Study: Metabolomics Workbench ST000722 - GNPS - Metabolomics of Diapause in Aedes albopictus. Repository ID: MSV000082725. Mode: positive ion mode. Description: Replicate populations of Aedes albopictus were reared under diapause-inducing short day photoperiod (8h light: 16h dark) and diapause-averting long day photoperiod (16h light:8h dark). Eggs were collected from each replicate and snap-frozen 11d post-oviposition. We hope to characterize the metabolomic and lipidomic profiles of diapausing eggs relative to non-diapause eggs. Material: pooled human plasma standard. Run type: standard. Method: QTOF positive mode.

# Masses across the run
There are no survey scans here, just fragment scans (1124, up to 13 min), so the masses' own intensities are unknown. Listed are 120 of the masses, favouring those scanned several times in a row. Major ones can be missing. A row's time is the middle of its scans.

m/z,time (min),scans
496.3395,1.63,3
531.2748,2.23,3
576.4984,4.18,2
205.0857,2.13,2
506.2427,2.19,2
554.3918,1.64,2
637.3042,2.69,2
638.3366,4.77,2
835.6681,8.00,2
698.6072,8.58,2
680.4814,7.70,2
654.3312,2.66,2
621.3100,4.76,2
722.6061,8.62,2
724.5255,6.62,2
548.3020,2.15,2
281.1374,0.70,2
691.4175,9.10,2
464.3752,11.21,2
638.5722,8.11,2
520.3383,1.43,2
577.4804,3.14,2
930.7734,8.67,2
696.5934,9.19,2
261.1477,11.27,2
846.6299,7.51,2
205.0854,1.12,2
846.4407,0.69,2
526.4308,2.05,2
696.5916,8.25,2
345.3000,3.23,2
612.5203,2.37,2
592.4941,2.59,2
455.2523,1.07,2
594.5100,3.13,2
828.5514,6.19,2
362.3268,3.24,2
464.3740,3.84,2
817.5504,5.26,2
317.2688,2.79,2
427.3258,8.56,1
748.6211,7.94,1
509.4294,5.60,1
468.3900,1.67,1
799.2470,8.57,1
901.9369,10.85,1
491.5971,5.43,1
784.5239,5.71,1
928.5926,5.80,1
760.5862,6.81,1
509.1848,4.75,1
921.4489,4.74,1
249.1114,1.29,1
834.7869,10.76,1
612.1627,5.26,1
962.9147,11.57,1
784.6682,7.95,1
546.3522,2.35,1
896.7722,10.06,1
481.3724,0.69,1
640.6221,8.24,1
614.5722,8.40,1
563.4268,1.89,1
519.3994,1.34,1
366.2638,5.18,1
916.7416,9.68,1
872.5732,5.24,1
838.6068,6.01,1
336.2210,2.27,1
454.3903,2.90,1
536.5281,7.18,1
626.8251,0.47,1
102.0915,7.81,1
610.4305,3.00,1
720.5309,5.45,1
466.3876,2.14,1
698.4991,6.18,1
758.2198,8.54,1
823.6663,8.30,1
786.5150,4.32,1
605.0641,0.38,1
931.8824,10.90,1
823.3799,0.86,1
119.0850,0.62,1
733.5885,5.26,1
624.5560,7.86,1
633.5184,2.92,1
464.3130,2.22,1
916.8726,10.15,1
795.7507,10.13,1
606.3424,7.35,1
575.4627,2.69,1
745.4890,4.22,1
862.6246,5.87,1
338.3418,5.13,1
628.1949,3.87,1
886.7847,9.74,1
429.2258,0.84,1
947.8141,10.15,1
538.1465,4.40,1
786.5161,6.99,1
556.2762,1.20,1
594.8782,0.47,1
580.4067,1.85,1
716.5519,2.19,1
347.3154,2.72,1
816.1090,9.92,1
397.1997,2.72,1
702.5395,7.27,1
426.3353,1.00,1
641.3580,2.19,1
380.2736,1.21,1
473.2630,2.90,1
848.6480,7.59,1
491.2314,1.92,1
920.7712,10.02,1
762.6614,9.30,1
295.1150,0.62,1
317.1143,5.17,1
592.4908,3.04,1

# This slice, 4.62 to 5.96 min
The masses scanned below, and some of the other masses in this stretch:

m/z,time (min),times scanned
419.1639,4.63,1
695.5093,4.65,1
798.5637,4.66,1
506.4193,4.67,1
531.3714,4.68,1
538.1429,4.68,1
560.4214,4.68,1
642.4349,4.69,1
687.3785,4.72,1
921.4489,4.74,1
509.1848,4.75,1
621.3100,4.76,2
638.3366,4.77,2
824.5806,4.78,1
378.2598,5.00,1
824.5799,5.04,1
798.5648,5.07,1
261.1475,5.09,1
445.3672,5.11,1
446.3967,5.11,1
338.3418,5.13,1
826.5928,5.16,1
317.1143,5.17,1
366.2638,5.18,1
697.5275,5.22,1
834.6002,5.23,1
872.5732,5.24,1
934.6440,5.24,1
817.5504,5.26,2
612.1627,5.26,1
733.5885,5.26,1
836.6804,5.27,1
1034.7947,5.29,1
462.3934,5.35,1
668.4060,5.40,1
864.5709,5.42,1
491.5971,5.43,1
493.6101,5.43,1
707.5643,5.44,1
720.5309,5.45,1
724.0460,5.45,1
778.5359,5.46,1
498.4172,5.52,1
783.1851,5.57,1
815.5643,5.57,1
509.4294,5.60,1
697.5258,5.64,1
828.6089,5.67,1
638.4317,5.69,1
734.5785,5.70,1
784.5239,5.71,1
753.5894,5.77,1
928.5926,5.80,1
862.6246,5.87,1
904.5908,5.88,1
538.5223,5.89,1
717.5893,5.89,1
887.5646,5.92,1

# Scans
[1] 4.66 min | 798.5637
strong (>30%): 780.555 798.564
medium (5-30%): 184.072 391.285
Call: Ion C44H81NO9P+, likely [M+H]+ of C44H80NO9P; structure open. Estimated probability 0.91. Likely class: Glycerophospholipids.
Assigned peaks:
798.564 C44H81NO9P+ precursor
780.555 C44H79NO8P+ (loss of H2O)
391.285 C24H39O4+
184.072 C5H15NO4P+

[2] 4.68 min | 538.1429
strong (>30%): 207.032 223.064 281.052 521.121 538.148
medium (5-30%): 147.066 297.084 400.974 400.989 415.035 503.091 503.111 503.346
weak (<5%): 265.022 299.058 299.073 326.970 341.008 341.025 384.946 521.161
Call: Reads as siloxane background ion. Estimated probability 0.95.

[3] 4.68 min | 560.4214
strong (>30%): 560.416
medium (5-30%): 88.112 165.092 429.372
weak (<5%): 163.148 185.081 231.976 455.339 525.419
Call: Small ions: 165.092 C10H13O2+, 163.148 C12H19+, 88.112 C5H14N+.

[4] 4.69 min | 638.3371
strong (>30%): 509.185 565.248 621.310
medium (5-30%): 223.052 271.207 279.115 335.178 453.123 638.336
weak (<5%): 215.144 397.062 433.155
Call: Best ion formula, uncertain: C33H54NO7P2+. Estimated probability 0.59.
Ranked candidates for C33H50O7P2 [M+NH4]+:
CC(C)(C)c1ccc(OP2OCC3(CO2)COP(=O)(Oc2ccc(C(C)(C)C)cc2C(C)(C)C)OC3)c(C(C)(C)C)c1 39%
something else 61%
Assigned peaks:
638.336 C33H54NO7P2+ precursor
621.310 C33H51O7P2+ (loss of NH3)
565.248 C29H43O7P2+ (loss of C4H11N)
509.185 C25H35O7P2+ (loss of C8H19N)
453.123 C21H27O7P2+ (loss of C12H27N)
271.207 C19H27O+
223.052 C11H12O3P+

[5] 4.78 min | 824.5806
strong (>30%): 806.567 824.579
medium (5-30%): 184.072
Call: A weak lead: PC O-38:6;O2, C46H82NO9P, [M+H]+. Estimated probability 0.64.
Assigned peaks:
824.579 C46H83NO9P+ precursor
806.567 C46H81NO8P+ (loss of H2O)
184.072 C5H15NO4P+

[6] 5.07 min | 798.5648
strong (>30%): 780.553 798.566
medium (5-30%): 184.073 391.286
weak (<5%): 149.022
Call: Ion C44H81NO9P+, likely [M+H]+ of C44H80NO9P; structure open. Estimated probability 0.91. Likely class: Glycerophospholipids.
Assigned peaks:
798.566 C44H81NO9P+ precursor
780.553 C44H79NO8P+ (loss of H2O)
184.073 C5H15NO4P+

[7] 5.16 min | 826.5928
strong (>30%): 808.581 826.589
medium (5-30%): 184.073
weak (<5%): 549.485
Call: Ion C46H85NO9P+, likely [M+H]+ of C46H84NO9P; structure open. Estimated probability 0.75.
Assigned peaks:
826.589 C46H85NO9P+ precursor
808.581 C46H83NO8P+ (loss of H2O)
184.073 C5H15NO4P+

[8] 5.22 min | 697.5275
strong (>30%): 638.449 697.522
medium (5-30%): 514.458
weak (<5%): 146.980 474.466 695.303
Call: Lipid SM 32:1;O2 (C37H75N2O6P, [M+Na]+); chains and positions are not fixed. Estimated probability 0.96.
Assigned peaks:
697.522 C37H75N2NaO6P+ precursor
638.449 C34H66NNaO6P+ (loss of C3H9N)

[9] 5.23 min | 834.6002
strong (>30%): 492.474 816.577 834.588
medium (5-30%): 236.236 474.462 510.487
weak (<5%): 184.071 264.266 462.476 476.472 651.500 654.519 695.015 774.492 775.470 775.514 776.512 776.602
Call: A weak lead: Hex2Cer 32:1;O2, C44H83NO13, [M+H]+. Estimated probability 0.57.
Assigned peaks:
834.588 C44H84NO13+ precursor
816.577 C44H82NO12+ (loss of H2O)
510.487 C32H64NO3+
492.474 C32H62NO2+
236.236 C16H30N+

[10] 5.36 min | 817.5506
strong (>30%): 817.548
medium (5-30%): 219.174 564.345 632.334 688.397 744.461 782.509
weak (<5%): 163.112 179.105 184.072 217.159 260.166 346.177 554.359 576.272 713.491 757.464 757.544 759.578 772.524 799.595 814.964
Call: Ion C48H73N4O7+, likely [M+NH4]+ of C48H69N3O7; structure open. Estimated probability 0.73. Likely class: Benzene and substituted derivatives.
Ranked candidates for C48H69N3O7 [M+NH4]+:
CC(C)(C)c1cc(Cn2c(=O)n(Cc3cc(C(C)(C)C)c(O)c(C(C)(C)C)c3)c(=O)n(C(O)c3cc(C(C)(C)C)c(O)c(C(C)(C)C)c3)c2=O)cc(C(C)(C)C)c1O (in silico) 12%
CC(C)(C)c1cc(Cn2c(=O)n(Cc3cc(C(C)(C)C)c(O)c(C(C)(C)C)c3)c(=O)n(Cc3cc(C(C)(C)C)c(O)c(C(C)(C)CO)c3)c2=O)cc(C(C)(C)C)c1O (in silico) 4%
something else 84%
Assigned peaks:
817.548 C48H73N4O7+ precursor
782.509 C48H68N3O6+ (loss of H2O + NH3)
772.524 C47H70N3O6+ (loss of CH3NO)
744.461 C44H62N3O7+ (loss of C4H11N)
688.397 C40H54N3O7+ (loss of C8H19N)
632.334 C36H46N3O7+ (loss of C12H27N)
576.272 C32H38N3O7+
564.345 C33H46N3O5+
219.174 C15H23O+
217.159 C15H21O+

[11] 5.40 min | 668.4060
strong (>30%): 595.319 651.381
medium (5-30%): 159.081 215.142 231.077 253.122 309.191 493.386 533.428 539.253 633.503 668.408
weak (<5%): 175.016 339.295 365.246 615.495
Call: Neutral losses: NH3 to 651.381. Tentative formulas, best first: C32H64NO9P2+, score 0.14.

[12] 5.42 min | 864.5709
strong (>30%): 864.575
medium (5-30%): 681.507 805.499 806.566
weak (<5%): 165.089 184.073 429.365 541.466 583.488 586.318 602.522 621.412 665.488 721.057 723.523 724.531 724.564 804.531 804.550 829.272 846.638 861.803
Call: Likely the lipid PC 38:4;O2 (C46H84NO10P, [M+Na]+). Estimated probability 0.76.
Assigned peaks:
864.575 C46H84NNaO10P+ precursor
805.499 C43H75NaO10P+ (loss of C3H9N)
804.550 C44H80NNaO8P+ (loss of C2H4O2)
165.089 C8H14NaO2+

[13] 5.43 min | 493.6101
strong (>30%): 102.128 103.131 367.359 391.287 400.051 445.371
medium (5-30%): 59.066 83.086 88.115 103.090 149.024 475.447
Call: Small ions: 102.128 C6H16N+, 83.086 C6H11+.

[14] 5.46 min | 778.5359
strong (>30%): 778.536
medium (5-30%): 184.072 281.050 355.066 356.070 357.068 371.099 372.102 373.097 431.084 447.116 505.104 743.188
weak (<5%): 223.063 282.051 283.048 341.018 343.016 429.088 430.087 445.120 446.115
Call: [M+H]+ of PC 36:6, C44H76NO8P (rule-based lipid annotation).
Assigned peaks:
778.536 C44H77NO8P+ precursor
283.048 C15H9NO5+•
282.051 C12H13NO5P+
223.063 C14H9NO2+•

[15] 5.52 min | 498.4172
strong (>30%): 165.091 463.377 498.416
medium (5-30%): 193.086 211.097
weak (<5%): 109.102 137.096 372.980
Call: Ion C29H56NO5+, likely [M+NH4]+ of C29H52O5; structure open. Estimated probability 0.98.
Assigned peaks:
498.416 C29H56NO5+ precursor
463.377 C29H51O4+ (loss of H2O + NH3)
211.097 C11H15O4+
193.086 C11H13O3+
165.091 C10H13O2+
137.096 C9H13O+

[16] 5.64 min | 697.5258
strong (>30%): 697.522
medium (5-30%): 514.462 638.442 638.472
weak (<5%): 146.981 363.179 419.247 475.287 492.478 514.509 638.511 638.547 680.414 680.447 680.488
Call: Ion formula C37H75N2NaO6P+; adduct and structure open. Estimated probability 0.95. Likely class: Sphingolipids.
Assigned peaks:
697.522 C37H75N2NaO6P+ precursor
492.478 C32H62NO2+
475.287 C21H45N2NaO6P+

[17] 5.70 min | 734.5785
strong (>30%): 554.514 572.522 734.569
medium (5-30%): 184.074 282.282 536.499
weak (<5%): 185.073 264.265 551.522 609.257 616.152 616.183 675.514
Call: Neutral losses: C6H12O6 to 554.514. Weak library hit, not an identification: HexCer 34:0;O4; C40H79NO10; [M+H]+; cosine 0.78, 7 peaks.

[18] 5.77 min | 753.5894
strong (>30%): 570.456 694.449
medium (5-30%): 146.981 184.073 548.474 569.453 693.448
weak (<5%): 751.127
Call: Best ion formula, uncertain: C43H82N2O6P+.

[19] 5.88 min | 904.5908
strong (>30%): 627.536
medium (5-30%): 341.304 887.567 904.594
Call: Ion C47H87NO13P+, likely [M+NH4]+ of C47H83O13P; structure open. Estimated probability 0.99. Likely class: Glycerophospholipids.
Assigned peaks:
904.594 C47H87NO13P+ precursor
887.567 C47H84O13P+ (loss of NH3)
627.536 C41H71O4+
341.304 C21H41O3+

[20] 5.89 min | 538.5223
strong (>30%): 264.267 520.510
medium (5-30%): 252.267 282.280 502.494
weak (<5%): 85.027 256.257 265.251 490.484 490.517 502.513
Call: Lipid: Cer 18:1;O2/16:0 (C34H67NO3, [M+H]+).
Assigned peaks:
520.510 C34H66NO2+ (loss of H2O)
282.280 C18H36NO+
264.267 C18H34N+
252.267 C17H34N+

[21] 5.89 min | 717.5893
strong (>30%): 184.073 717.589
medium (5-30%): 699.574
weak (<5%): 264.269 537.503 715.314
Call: [M+H]+ of SM 35:1;O2, C40H81N2O6P (rule-based lipid annotation). Sum composition; the individual chains are not resolved.
Assigned peaks:
717.589 C40H82N2O6P+ precursor
699.574 C40H80N2O5P+ (loss of H2O)
184.073 C5H15NO4P+

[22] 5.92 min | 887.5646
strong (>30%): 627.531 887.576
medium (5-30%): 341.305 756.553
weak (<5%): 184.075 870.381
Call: Comes out with scan 19, and the two masses fit one molecule, C47H83O13P, as [M+NH4]+ there and [M+H]+ here. Likely the lipid PI 38:4 (C47H83O13P, [M+H]+). Estimated probability 0.85.
Assigned peaks:
627.531 C41H71O4+
341.305 C21H41O3+

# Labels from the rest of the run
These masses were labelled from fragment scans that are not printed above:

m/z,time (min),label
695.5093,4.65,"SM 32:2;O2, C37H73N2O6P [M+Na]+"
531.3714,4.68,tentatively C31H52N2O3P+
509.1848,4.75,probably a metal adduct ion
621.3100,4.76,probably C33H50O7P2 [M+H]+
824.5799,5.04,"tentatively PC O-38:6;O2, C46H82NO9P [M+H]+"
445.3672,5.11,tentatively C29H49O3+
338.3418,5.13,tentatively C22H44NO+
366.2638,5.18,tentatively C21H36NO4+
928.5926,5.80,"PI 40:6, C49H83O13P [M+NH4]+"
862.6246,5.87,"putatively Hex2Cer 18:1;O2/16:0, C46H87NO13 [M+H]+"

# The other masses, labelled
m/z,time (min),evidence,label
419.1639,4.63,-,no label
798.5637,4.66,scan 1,probably C44H80NO9P [M+H]+
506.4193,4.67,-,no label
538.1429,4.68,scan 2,probably a siloxane background ion
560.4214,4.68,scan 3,no label
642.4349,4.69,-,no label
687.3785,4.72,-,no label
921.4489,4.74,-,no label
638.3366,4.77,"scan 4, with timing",probably [M+NH4]+ of the molecule that gives 621.3100 (C33H50O7P2)
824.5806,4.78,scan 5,"tentatively PC O-38:6;O2, C46H82NO9P [M+H]+"
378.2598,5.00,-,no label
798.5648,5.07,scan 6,probably C44H80NO9P [M+H]+
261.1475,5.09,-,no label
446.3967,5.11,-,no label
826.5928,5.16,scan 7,probably C46H84NO9P [M+H]+
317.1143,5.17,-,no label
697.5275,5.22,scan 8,"SM 32:1;O2, C37H75N2O6P [M+Na]+"
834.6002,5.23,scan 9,"tentatively Hex2Cer 32:1;O2, C44H83NO13 [M+H]+"
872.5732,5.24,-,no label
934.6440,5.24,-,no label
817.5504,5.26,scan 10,probably C48H69N3O7 [M+NH4]+
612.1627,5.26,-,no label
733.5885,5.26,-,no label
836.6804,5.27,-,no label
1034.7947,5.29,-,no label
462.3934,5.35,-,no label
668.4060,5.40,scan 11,no label
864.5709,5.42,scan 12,"likely PC 38:4;O2, C46H84NO10P [M+Na]+"
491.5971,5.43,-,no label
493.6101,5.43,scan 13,no label
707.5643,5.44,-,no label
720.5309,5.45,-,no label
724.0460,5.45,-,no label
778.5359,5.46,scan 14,"PC 36:6, C44H76NO8P [M+H]+"
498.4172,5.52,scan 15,probably C29H52O5 [M+NH4]+
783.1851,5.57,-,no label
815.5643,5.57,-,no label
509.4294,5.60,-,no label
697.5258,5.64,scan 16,C37H75N2NaO6P+
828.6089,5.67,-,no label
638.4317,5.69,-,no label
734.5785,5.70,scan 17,no label
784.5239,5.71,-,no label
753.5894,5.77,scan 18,tentatively C43H82N2O6P+
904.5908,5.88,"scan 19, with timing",probably [M+NH4]+ of the molecule that gives 887.5646 (likely PI 38:4)
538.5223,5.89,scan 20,"Cer 18:1;O2/16:0, C34H67NO3 [M+H]+"
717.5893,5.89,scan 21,"SM 35:1;O2, C40H81N2O6P [M+H]+"
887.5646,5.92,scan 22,"likely PI 38:4, C47H83O13P [M+H]+"

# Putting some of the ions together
- At 4.76 min, 2 masses probably come from one molecule, C33H50O7P2: 621.3100 [M+H]+ and 638.3366 [M+NH4]+.
- At 5.92 min, 2 masses probably come from one molecule, likely PI 38:4 (C47H83O13P): 887.5646 [M+H]+ and 904.5908 [M+NH4]+.